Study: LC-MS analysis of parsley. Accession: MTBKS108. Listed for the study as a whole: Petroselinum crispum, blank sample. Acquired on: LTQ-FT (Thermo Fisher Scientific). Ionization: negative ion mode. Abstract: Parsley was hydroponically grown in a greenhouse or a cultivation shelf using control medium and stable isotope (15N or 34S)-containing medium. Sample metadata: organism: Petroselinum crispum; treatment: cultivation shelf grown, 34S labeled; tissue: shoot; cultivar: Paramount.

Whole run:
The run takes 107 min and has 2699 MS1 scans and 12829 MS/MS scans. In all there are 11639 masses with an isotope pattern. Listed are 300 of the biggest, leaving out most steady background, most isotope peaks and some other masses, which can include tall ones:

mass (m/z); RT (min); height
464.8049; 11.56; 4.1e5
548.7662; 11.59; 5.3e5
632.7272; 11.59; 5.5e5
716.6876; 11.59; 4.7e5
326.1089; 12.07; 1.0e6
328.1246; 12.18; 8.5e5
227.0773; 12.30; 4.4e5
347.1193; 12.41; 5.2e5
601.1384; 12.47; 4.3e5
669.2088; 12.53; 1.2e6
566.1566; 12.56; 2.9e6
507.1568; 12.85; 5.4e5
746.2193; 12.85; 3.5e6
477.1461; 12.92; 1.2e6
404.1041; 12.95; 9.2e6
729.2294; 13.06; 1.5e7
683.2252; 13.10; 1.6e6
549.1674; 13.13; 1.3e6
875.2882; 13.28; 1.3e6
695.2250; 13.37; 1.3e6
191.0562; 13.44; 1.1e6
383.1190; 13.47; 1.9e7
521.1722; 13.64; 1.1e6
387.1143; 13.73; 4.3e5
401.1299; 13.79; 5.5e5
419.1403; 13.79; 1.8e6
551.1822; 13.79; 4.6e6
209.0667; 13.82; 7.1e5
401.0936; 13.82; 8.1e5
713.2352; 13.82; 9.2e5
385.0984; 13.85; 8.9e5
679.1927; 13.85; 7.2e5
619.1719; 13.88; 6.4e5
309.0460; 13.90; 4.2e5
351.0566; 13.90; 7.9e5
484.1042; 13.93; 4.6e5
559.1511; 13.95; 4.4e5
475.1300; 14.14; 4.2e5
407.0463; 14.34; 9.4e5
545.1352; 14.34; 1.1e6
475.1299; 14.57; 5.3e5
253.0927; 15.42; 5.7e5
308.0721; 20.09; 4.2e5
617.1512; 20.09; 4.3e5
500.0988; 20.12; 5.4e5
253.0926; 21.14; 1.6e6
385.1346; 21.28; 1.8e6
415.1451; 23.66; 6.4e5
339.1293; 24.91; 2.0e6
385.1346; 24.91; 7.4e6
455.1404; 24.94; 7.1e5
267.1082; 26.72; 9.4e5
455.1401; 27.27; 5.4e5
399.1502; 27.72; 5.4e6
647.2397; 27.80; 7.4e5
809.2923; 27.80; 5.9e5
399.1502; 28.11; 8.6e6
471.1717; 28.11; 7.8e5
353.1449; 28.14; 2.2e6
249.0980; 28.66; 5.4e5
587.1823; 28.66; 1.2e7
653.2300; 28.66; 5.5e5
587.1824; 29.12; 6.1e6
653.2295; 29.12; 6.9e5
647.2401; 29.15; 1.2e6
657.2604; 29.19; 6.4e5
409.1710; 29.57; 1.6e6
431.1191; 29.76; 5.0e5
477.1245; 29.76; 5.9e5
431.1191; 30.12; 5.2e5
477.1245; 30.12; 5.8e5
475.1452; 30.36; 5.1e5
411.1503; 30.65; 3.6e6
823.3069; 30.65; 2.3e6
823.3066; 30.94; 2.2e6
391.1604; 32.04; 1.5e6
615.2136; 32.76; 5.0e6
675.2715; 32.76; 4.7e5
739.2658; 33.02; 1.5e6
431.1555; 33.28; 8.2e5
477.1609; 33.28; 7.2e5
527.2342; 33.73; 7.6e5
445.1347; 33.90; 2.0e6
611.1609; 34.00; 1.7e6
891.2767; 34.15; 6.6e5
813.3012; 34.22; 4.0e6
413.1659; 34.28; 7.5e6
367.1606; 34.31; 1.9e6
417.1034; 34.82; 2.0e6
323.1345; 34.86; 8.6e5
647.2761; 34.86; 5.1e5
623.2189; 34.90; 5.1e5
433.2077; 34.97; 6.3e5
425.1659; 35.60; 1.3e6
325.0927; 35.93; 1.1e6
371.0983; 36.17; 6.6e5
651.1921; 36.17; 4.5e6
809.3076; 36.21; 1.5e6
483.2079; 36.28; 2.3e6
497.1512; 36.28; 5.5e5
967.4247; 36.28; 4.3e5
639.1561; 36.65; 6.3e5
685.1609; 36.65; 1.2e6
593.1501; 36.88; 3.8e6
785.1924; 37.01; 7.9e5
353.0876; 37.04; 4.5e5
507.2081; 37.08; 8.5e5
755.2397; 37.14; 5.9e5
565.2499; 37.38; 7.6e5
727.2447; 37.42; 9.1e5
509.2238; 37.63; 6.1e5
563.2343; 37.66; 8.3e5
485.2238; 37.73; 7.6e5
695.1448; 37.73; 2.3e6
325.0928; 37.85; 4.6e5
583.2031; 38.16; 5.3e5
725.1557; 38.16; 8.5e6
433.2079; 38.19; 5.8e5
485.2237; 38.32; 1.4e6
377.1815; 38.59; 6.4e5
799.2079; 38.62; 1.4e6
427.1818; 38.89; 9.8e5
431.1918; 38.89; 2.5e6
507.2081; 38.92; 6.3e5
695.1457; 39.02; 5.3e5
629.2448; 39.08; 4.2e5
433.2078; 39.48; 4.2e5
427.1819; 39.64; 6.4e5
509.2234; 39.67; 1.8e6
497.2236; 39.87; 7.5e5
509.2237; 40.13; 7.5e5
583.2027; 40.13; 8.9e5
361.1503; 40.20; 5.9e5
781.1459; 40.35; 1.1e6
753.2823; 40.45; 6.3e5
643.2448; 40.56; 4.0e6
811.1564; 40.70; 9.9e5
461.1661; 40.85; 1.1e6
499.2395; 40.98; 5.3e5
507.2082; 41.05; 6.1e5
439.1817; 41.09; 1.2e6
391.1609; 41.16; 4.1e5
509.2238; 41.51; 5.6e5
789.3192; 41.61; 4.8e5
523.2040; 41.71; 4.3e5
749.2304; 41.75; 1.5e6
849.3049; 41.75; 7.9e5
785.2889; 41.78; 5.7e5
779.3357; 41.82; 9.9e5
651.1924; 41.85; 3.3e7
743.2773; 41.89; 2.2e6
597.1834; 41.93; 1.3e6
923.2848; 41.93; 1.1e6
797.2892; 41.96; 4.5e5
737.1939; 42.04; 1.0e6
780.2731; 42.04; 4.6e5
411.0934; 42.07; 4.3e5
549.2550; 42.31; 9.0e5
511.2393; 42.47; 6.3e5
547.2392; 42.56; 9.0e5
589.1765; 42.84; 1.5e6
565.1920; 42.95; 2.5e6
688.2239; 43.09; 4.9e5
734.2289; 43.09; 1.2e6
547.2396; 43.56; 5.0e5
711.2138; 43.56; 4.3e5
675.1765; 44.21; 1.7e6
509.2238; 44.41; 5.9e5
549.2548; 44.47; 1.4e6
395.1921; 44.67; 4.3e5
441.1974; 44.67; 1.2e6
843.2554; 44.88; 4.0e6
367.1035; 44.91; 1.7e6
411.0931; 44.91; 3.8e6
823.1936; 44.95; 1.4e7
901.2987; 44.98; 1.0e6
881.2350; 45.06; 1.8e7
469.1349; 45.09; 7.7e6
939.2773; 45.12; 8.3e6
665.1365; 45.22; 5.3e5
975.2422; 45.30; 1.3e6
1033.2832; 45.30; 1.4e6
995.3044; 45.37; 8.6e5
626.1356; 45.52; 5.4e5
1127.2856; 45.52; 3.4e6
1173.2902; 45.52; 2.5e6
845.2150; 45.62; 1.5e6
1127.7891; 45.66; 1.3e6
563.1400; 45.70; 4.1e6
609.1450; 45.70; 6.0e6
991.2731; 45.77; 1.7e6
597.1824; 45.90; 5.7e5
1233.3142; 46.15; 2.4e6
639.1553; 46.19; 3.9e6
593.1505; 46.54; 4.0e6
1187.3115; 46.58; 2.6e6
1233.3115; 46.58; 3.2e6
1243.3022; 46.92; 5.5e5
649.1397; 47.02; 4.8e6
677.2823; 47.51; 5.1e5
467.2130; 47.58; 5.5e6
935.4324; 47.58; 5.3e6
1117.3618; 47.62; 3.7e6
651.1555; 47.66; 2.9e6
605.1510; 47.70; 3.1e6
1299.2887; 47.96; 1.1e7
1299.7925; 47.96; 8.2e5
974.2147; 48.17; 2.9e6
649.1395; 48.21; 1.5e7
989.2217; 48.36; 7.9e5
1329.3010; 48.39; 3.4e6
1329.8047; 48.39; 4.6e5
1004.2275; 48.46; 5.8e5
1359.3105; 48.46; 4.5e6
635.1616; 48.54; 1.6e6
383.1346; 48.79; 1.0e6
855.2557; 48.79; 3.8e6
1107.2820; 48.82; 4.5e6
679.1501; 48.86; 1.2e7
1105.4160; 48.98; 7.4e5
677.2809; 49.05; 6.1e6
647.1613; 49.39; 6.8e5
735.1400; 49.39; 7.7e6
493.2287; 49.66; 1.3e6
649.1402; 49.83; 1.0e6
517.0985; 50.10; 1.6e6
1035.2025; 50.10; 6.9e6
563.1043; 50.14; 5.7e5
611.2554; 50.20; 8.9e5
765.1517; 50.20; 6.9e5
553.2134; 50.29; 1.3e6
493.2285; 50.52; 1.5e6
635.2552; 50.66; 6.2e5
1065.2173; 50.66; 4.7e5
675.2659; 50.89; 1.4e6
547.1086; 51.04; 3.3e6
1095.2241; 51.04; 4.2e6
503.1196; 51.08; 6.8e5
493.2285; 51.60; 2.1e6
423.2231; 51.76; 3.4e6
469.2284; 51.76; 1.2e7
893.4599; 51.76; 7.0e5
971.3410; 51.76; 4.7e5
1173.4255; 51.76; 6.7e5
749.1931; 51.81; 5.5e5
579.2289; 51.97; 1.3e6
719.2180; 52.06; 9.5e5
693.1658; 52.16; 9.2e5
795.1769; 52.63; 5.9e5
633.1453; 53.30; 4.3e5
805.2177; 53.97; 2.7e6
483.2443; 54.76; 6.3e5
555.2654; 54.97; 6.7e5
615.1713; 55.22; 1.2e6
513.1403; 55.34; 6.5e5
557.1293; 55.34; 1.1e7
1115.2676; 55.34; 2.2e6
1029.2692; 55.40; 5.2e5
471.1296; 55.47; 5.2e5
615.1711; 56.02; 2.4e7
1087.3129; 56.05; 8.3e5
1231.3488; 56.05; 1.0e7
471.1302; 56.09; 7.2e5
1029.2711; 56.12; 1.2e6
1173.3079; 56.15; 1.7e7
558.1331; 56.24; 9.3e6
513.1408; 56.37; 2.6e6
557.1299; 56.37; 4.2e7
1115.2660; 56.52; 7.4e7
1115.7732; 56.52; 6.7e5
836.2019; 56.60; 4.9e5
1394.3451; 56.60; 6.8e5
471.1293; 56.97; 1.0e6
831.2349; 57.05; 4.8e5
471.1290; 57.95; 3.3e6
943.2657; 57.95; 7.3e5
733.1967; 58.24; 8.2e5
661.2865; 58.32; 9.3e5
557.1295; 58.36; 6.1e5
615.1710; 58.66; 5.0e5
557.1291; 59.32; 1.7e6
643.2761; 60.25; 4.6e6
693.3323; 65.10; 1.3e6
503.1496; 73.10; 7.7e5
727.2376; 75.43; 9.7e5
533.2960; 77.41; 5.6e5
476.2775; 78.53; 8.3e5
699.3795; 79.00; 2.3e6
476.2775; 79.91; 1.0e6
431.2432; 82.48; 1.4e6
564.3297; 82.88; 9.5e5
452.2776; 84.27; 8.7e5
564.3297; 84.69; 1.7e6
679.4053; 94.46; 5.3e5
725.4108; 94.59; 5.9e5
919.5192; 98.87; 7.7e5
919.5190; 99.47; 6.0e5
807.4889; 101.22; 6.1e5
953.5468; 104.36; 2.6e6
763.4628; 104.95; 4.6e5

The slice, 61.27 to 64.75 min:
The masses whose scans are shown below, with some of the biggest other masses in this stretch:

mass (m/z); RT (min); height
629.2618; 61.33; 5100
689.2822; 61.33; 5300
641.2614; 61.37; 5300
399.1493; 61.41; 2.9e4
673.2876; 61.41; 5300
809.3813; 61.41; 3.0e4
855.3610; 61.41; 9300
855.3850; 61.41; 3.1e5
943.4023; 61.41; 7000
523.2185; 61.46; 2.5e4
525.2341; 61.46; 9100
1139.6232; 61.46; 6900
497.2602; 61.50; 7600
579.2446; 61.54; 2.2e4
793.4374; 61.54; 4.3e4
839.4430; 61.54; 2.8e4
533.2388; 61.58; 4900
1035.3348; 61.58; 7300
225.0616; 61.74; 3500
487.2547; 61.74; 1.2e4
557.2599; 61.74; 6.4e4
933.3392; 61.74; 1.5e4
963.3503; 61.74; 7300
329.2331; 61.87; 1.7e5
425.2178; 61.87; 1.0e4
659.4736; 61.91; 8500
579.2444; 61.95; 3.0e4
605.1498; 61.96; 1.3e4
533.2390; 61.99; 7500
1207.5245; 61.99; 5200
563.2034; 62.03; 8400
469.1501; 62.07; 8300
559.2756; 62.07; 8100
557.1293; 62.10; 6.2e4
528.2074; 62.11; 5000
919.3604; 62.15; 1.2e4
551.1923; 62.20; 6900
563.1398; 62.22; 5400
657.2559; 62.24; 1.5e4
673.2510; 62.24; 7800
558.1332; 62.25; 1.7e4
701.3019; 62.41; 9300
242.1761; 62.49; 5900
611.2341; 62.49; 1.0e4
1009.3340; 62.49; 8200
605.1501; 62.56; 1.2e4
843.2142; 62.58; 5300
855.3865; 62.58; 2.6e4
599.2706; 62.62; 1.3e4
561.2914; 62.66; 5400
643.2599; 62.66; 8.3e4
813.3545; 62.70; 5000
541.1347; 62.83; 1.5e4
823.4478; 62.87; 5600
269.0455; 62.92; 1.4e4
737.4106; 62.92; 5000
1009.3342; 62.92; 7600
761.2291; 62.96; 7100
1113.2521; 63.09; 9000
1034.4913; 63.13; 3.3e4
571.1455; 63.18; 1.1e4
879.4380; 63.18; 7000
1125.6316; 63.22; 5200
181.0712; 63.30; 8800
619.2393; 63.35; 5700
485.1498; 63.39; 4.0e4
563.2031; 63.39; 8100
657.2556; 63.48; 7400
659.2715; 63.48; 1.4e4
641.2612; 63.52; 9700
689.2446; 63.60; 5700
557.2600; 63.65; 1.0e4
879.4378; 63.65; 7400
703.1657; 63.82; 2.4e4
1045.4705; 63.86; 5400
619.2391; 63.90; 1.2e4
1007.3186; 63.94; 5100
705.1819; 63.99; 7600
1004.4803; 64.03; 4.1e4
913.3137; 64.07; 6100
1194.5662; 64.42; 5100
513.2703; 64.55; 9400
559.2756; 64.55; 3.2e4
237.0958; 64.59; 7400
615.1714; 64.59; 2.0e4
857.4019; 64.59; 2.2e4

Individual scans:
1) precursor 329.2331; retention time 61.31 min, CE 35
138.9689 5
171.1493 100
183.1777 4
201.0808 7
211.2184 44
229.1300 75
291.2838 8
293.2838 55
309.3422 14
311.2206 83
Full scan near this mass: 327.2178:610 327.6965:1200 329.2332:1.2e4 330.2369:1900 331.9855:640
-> Ion formula probably C18H33O5-. Much of the strong signal is not assigned to this ion.

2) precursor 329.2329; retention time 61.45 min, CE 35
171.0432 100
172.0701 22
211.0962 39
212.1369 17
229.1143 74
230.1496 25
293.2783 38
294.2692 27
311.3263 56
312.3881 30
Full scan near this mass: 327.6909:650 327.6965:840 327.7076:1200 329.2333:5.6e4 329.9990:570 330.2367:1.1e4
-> Ion formula probably C18H33O5-. A better scan would help confirm this. Much of the strong signal is not assigned to this ion.

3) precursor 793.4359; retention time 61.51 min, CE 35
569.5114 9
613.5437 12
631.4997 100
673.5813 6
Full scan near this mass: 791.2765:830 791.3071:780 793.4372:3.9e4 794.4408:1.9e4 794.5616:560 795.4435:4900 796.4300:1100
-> Ion formula probably C42H65O14-. This ion alone may not settle the call. Much of the strong signal is not assigned to this ion.

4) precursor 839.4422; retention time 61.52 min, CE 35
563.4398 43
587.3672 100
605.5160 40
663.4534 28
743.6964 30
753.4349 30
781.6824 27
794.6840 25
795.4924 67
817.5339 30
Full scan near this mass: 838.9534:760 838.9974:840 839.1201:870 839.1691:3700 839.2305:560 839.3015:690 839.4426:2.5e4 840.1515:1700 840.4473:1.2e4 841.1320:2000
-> Ion formula probably C43H67O16-. A better scan would help confirm this. Much of the strong signal is not assigned to this ion.

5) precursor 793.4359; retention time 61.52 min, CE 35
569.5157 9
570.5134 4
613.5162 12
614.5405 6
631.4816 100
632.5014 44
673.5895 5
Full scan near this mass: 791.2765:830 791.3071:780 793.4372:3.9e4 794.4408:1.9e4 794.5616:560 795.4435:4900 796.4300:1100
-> Ion formula probably C42H65O14-. This ion alone may not settle the call. Much of the strong signal is not assigned to this ion.

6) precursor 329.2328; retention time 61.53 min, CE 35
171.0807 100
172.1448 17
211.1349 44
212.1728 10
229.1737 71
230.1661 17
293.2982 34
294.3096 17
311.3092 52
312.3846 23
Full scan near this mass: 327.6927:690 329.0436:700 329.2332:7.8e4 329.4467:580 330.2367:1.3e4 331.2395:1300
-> Ion formula probably C18H33O5-. Much of the strong signal is not assigned to this ion.

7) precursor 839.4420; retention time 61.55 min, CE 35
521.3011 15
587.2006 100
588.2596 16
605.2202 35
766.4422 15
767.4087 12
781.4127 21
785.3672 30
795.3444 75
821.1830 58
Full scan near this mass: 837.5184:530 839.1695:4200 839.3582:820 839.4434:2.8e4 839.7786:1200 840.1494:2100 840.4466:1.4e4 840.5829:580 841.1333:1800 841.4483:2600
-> Ion formula probably C43H67O16-. A better scan would help confirm this. Much of the strong signal is not assigned to this ion.

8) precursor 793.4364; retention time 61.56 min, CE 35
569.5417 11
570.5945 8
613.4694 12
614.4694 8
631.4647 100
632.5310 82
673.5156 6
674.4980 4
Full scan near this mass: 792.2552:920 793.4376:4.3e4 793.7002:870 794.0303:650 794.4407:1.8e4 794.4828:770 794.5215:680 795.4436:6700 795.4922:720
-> Ion formula probably C42H65O14-. This ion alone may not settle the call. Much of the strong signal is not assigned to this ion.

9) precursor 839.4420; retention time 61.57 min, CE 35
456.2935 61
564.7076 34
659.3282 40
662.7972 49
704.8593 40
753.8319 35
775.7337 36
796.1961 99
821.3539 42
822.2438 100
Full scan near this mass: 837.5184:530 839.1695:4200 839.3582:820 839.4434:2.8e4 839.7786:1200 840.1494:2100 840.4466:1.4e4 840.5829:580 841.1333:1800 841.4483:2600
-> Ion formula probably C43H67O16-. A better scan would help confirm this. Much of the strong signal is not assigned to this ion.

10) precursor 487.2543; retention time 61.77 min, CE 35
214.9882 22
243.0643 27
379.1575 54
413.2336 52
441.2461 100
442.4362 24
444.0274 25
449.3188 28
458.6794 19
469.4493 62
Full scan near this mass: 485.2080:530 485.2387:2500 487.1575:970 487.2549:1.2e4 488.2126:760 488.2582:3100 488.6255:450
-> Ion formula probably C24H39O10-. Much of the strong signal is not assigned to this ion.

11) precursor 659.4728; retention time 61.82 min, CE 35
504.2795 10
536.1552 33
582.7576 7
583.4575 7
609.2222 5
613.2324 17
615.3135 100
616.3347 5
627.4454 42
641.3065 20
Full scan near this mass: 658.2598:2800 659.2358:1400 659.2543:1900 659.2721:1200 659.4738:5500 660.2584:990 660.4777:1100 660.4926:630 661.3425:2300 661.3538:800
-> Ion formula probably C36H67O10-. Much of the strong signal is not assigned to this ion. The spectrum may be mixed.

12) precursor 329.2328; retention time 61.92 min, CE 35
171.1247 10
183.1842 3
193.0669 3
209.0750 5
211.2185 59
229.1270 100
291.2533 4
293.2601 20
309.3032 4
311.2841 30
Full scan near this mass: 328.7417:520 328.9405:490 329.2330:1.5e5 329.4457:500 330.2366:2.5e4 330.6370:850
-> Ion formula probably C18H33O5-. Much of the strong signal is not assigned to this ion.

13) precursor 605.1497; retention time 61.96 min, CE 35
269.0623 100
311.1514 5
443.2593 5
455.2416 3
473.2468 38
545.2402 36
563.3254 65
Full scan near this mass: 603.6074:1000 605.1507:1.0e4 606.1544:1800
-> Ion formula probably C28H29O15-. A better scan would help confirm this. Much of the strong signal is not assigned to this ion.

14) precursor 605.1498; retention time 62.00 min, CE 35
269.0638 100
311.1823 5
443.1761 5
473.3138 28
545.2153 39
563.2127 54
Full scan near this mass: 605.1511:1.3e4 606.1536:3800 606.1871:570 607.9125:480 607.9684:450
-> Ion formula probably C28H29O15-. A better scan would help confirm this. Much of the strong signal is not assigned to this ion.

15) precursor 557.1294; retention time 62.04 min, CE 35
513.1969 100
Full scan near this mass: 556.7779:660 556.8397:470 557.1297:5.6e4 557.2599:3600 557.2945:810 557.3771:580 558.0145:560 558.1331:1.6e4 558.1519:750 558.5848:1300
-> Ion formula probably C27H25O13-. A better scan would help confirm this. Much of the strong signal is not assigned to this ion.

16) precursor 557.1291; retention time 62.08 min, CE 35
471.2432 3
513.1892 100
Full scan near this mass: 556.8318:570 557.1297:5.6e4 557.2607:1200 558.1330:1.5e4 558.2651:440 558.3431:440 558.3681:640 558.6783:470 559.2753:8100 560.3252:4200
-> Ion formula probably C27H25O13-. A better scan would help confirm this. Much of the strong signal is not assigned to this ion.

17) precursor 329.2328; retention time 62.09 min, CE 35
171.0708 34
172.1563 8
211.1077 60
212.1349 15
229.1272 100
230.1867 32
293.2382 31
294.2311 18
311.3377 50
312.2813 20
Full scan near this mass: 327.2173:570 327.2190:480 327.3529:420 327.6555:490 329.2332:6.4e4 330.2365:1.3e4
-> Ion formula probably C18H33O5-. A better scan would help confirm this. Much of the strong signal is not assigned to this ion.

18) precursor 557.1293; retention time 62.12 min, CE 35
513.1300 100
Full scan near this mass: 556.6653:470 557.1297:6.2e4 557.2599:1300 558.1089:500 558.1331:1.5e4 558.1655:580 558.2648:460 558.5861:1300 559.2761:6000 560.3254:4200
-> Ion formula probably C27H25O13-. A better scan would help confirm this. Much of the strong signal is not assigned to this ion.

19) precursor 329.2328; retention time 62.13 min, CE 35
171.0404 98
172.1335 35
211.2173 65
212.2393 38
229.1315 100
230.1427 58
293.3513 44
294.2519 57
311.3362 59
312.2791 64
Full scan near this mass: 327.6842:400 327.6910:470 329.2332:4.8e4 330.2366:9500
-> Ion formula probably C18H33O5-. A better scan would help confirm this. Much of the strong signal is not assigned to this ion.

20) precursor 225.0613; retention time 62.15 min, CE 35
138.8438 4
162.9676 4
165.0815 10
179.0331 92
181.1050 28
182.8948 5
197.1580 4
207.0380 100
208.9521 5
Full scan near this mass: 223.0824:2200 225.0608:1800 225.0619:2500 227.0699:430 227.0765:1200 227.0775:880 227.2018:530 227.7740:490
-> Ion formula probably C7H13O8-. A better scan would help confirm this. Much of the strong signal is not assigned to this ion.

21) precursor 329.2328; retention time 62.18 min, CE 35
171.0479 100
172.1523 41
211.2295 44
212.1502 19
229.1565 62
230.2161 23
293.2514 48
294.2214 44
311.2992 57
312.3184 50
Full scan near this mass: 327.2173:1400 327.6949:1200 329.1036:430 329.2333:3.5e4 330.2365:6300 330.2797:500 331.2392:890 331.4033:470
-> Ion formula probably C18H33O5-. Much of the strong signal is not assigned to this ion.

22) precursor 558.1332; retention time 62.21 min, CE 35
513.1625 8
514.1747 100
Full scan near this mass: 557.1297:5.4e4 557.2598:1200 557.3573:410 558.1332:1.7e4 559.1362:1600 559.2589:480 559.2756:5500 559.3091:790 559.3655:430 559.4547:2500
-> Ion formula probably C27H25O13-. What was isolated is the M+1 isotope of that ion.

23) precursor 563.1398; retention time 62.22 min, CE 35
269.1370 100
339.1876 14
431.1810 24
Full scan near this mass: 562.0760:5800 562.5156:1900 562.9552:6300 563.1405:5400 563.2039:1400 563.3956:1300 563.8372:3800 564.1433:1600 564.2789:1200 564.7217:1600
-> Ion formula C26H27O14-; adduct and structure open. A better scan would help confirm this. The spectrum may be mixed.

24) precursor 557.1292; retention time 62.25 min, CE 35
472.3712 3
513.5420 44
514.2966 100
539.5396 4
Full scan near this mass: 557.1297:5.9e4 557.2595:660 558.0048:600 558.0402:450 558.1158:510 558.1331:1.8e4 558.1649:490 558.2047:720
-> Ion formula probably C27H25O13-. A better scan would help confirm this. Much of the strong signal is not assigned to this ion.

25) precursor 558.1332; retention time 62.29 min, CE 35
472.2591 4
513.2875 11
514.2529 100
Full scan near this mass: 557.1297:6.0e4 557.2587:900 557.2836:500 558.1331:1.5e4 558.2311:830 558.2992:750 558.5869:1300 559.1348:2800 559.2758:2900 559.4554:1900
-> Ion formula probably C27H25O13-. What was isolated is the M+1 isotope of that ion.

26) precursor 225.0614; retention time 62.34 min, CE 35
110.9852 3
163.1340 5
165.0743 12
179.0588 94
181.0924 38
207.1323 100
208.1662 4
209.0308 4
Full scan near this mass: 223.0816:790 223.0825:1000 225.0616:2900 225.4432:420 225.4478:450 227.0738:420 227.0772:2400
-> Ion formula probably C7H13O8-. Much of the strong signal is not assigned to this ion.

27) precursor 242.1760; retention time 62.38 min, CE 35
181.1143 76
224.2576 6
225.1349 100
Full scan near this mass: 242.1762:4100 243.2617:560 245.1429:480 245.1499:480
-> Ion formula probably C13H24NO3-.

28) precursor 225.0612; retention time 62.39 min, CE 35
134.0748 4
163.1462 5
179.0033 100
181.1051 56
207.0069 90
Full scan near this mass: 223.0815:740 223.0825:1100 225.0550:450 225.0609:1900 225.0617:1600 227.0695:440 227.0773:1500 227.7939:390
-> Ion formula probably C7H13O8-. A better scan would help confirm this. Much of the strong signal is not assigned to this ion. The spectrum may be mixed.

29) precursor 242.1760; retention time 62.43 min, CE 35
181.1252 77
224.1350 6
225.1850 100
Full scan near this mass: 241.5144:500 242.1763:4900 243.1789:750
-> Ion formula probably C13H24NO3-. Much of the strong signal is not assigned to this ion.

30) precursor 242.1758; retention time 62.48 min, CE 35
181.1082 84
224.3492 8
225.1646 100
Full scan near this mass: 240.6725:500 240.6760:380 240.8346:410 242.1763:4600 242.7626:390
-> Ion formula probably C13H24NO3-. A better scan would help confirm this. Much of the strong signal is not assigned to this ion.

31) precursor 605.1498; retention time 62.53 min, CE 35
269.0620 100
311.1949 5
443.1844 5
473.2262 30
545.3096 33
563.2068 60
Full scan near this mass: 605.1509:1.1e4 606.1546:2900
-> Ion formula C28H29O15-; adduct and structure open. A better scan would help confirm this. Much of the strong signal is not assigned to this ion.

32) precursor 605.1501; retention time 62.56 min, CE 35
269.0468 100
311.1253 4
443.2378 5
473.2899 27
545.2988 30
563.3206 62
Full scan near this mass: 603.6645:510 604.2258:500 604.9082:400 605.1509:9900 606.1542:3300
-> Ion formula C28H29O15-; adduct and structure open. A better scan would help confirm this. Much of the strong signal is not assigned to this ion.

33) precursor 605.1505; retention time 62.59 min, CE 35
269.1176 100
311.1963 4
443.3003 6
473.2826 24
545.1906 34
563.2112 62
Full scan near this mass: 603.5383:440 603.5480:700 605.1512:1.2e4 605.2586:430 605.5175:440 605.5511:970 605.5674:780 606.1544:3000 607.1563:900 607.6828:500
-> Ion formula C28H29O15-; adduct and structure open. A better scan would help confirm this. Much of the strong signal is not assigned to this ion.

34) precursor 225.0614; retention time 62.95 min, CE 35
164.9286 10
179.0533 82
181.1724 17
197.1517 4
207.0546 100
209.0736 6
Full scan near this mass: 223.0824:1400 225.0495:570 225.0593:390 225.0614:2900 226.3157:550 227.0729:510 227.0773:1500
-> Ion formula probably C7H13O8-.

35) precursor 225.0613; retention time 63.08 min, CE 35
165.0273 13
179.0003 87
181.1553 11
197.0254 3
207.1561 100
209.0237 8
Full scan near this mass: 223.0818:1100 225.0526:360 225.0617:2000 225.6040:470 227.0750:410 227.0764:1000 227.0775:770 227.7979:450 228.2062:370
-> Ion formula probably C7H13O8-. A better scan would help confirm this. Much of the strong signal is not assigned to this ion.

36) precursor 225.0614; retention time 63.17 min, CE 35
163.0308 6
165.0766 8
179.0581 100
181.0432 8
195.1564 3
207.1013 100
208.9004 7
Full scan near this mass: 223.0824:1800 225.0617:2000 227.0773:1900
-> Ion formula probably C7H13O8-. Much of the strong signal is not assigned to this ion.

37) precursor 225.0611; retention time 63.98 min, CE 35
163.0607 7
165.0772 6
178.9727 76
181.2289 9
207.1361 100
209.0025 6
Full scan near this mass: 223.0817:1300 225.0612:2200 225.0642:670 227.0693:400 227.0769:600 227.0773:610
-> Ion formula probably C7H13O8-. A better scan would help confirm this. Much of the strong signal is not assigned to this ion.

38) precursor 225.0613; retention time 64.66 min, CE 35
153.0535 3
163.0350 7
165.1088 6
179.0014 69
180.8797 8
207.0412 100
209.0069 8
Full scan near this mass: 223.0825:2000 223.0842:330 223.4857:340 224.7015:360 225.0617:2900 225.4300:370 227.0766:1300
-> Ion formula probably C7H13O8-. This ion alone may not settle the call. Much of the strong signal is not assigned to this ion.

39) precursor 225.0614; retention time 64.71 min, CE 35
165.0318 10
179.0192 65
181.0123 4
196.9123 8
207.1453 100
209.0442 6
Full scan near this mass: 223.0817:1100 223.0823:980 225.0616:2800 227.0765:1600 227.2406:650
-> Ion formula probably C7H13O8-. This ion alone may not settle the call. Much of the strong signal is not assigned to this ion.

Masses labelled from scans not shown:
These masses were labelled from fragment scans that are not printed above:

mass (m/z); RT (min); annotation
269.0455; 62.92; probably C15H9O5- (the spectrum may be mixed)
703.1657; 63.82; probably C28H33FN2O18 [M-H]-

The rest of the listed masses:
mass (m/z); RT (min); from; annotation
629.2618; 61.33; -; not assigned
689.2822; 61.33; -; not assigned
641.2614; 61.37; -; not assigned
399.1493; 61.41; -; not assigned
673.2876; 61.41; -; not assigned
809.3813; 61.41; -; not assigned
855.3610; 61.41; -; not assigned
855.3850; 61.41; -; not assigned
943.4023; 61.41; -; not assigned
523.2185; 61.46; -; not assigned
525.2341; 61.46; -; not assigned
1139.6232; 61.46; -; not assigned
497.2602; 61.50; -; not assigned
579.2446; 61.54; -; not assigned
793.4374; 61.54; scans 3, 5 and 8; tentatively C42H65O14- (the spectrum may be mixed)
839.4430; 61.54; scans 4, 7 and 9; tentatively C43H67O16- (the spectrum may be mixed)
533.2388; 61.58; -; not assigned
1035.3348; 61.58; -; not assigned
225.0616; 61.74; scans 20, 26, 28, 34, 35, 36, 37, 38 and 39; tentatively C7H13O8- (the spectrum may be mixed)
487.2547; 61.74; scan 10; tentatively C24H39O10- (the spectrum may be mixed)
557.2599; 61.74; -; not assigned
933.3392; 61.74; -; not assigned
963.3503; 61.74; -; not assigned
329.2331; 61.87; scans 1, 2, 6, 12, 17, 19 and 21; tentatively C18H33O5- (the spectrum may be mixed)
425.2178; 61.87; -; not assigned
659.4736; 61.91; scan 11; tentatively C36H67O10- (the spectrum may be mixed)
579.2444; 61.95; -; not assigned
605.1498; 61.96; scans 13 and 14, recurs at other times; tentatively C28H29O15- (the spectrum may be mixed) (perhaps background, or a peak's tail)
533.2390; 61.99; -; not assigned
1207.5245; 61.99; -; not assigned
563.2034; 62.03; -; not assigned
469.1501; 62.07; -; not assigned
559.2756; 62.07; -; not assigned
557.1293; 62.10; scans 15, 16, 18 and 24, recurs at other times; tentatively C27H25O13- (the spectrum may be mixed) (perhaps background, or a peak's tail)
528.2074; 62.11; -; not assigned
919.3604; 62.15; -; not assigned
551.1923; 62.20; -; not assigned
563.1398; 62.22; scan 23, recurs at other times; probably C26H27O14- (the spectrum may be mixed) (perhaps background, or a peak's tail)
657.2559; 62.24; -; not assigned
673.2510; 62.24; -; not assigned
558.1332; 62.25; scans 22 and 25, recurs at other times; perhaps an isotope peak of C27H25O13- (perhaps background, or a peak's tail)
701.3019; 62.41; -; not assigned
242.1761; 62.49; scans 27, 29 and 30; tentatively C13H24NO3-
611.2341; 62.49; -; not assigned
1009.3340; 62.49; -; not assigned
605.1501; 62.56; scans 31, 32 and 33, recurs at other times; probably C28H29O15- (the spectrum may be mixed) (perhaps background, or a peak's tail)
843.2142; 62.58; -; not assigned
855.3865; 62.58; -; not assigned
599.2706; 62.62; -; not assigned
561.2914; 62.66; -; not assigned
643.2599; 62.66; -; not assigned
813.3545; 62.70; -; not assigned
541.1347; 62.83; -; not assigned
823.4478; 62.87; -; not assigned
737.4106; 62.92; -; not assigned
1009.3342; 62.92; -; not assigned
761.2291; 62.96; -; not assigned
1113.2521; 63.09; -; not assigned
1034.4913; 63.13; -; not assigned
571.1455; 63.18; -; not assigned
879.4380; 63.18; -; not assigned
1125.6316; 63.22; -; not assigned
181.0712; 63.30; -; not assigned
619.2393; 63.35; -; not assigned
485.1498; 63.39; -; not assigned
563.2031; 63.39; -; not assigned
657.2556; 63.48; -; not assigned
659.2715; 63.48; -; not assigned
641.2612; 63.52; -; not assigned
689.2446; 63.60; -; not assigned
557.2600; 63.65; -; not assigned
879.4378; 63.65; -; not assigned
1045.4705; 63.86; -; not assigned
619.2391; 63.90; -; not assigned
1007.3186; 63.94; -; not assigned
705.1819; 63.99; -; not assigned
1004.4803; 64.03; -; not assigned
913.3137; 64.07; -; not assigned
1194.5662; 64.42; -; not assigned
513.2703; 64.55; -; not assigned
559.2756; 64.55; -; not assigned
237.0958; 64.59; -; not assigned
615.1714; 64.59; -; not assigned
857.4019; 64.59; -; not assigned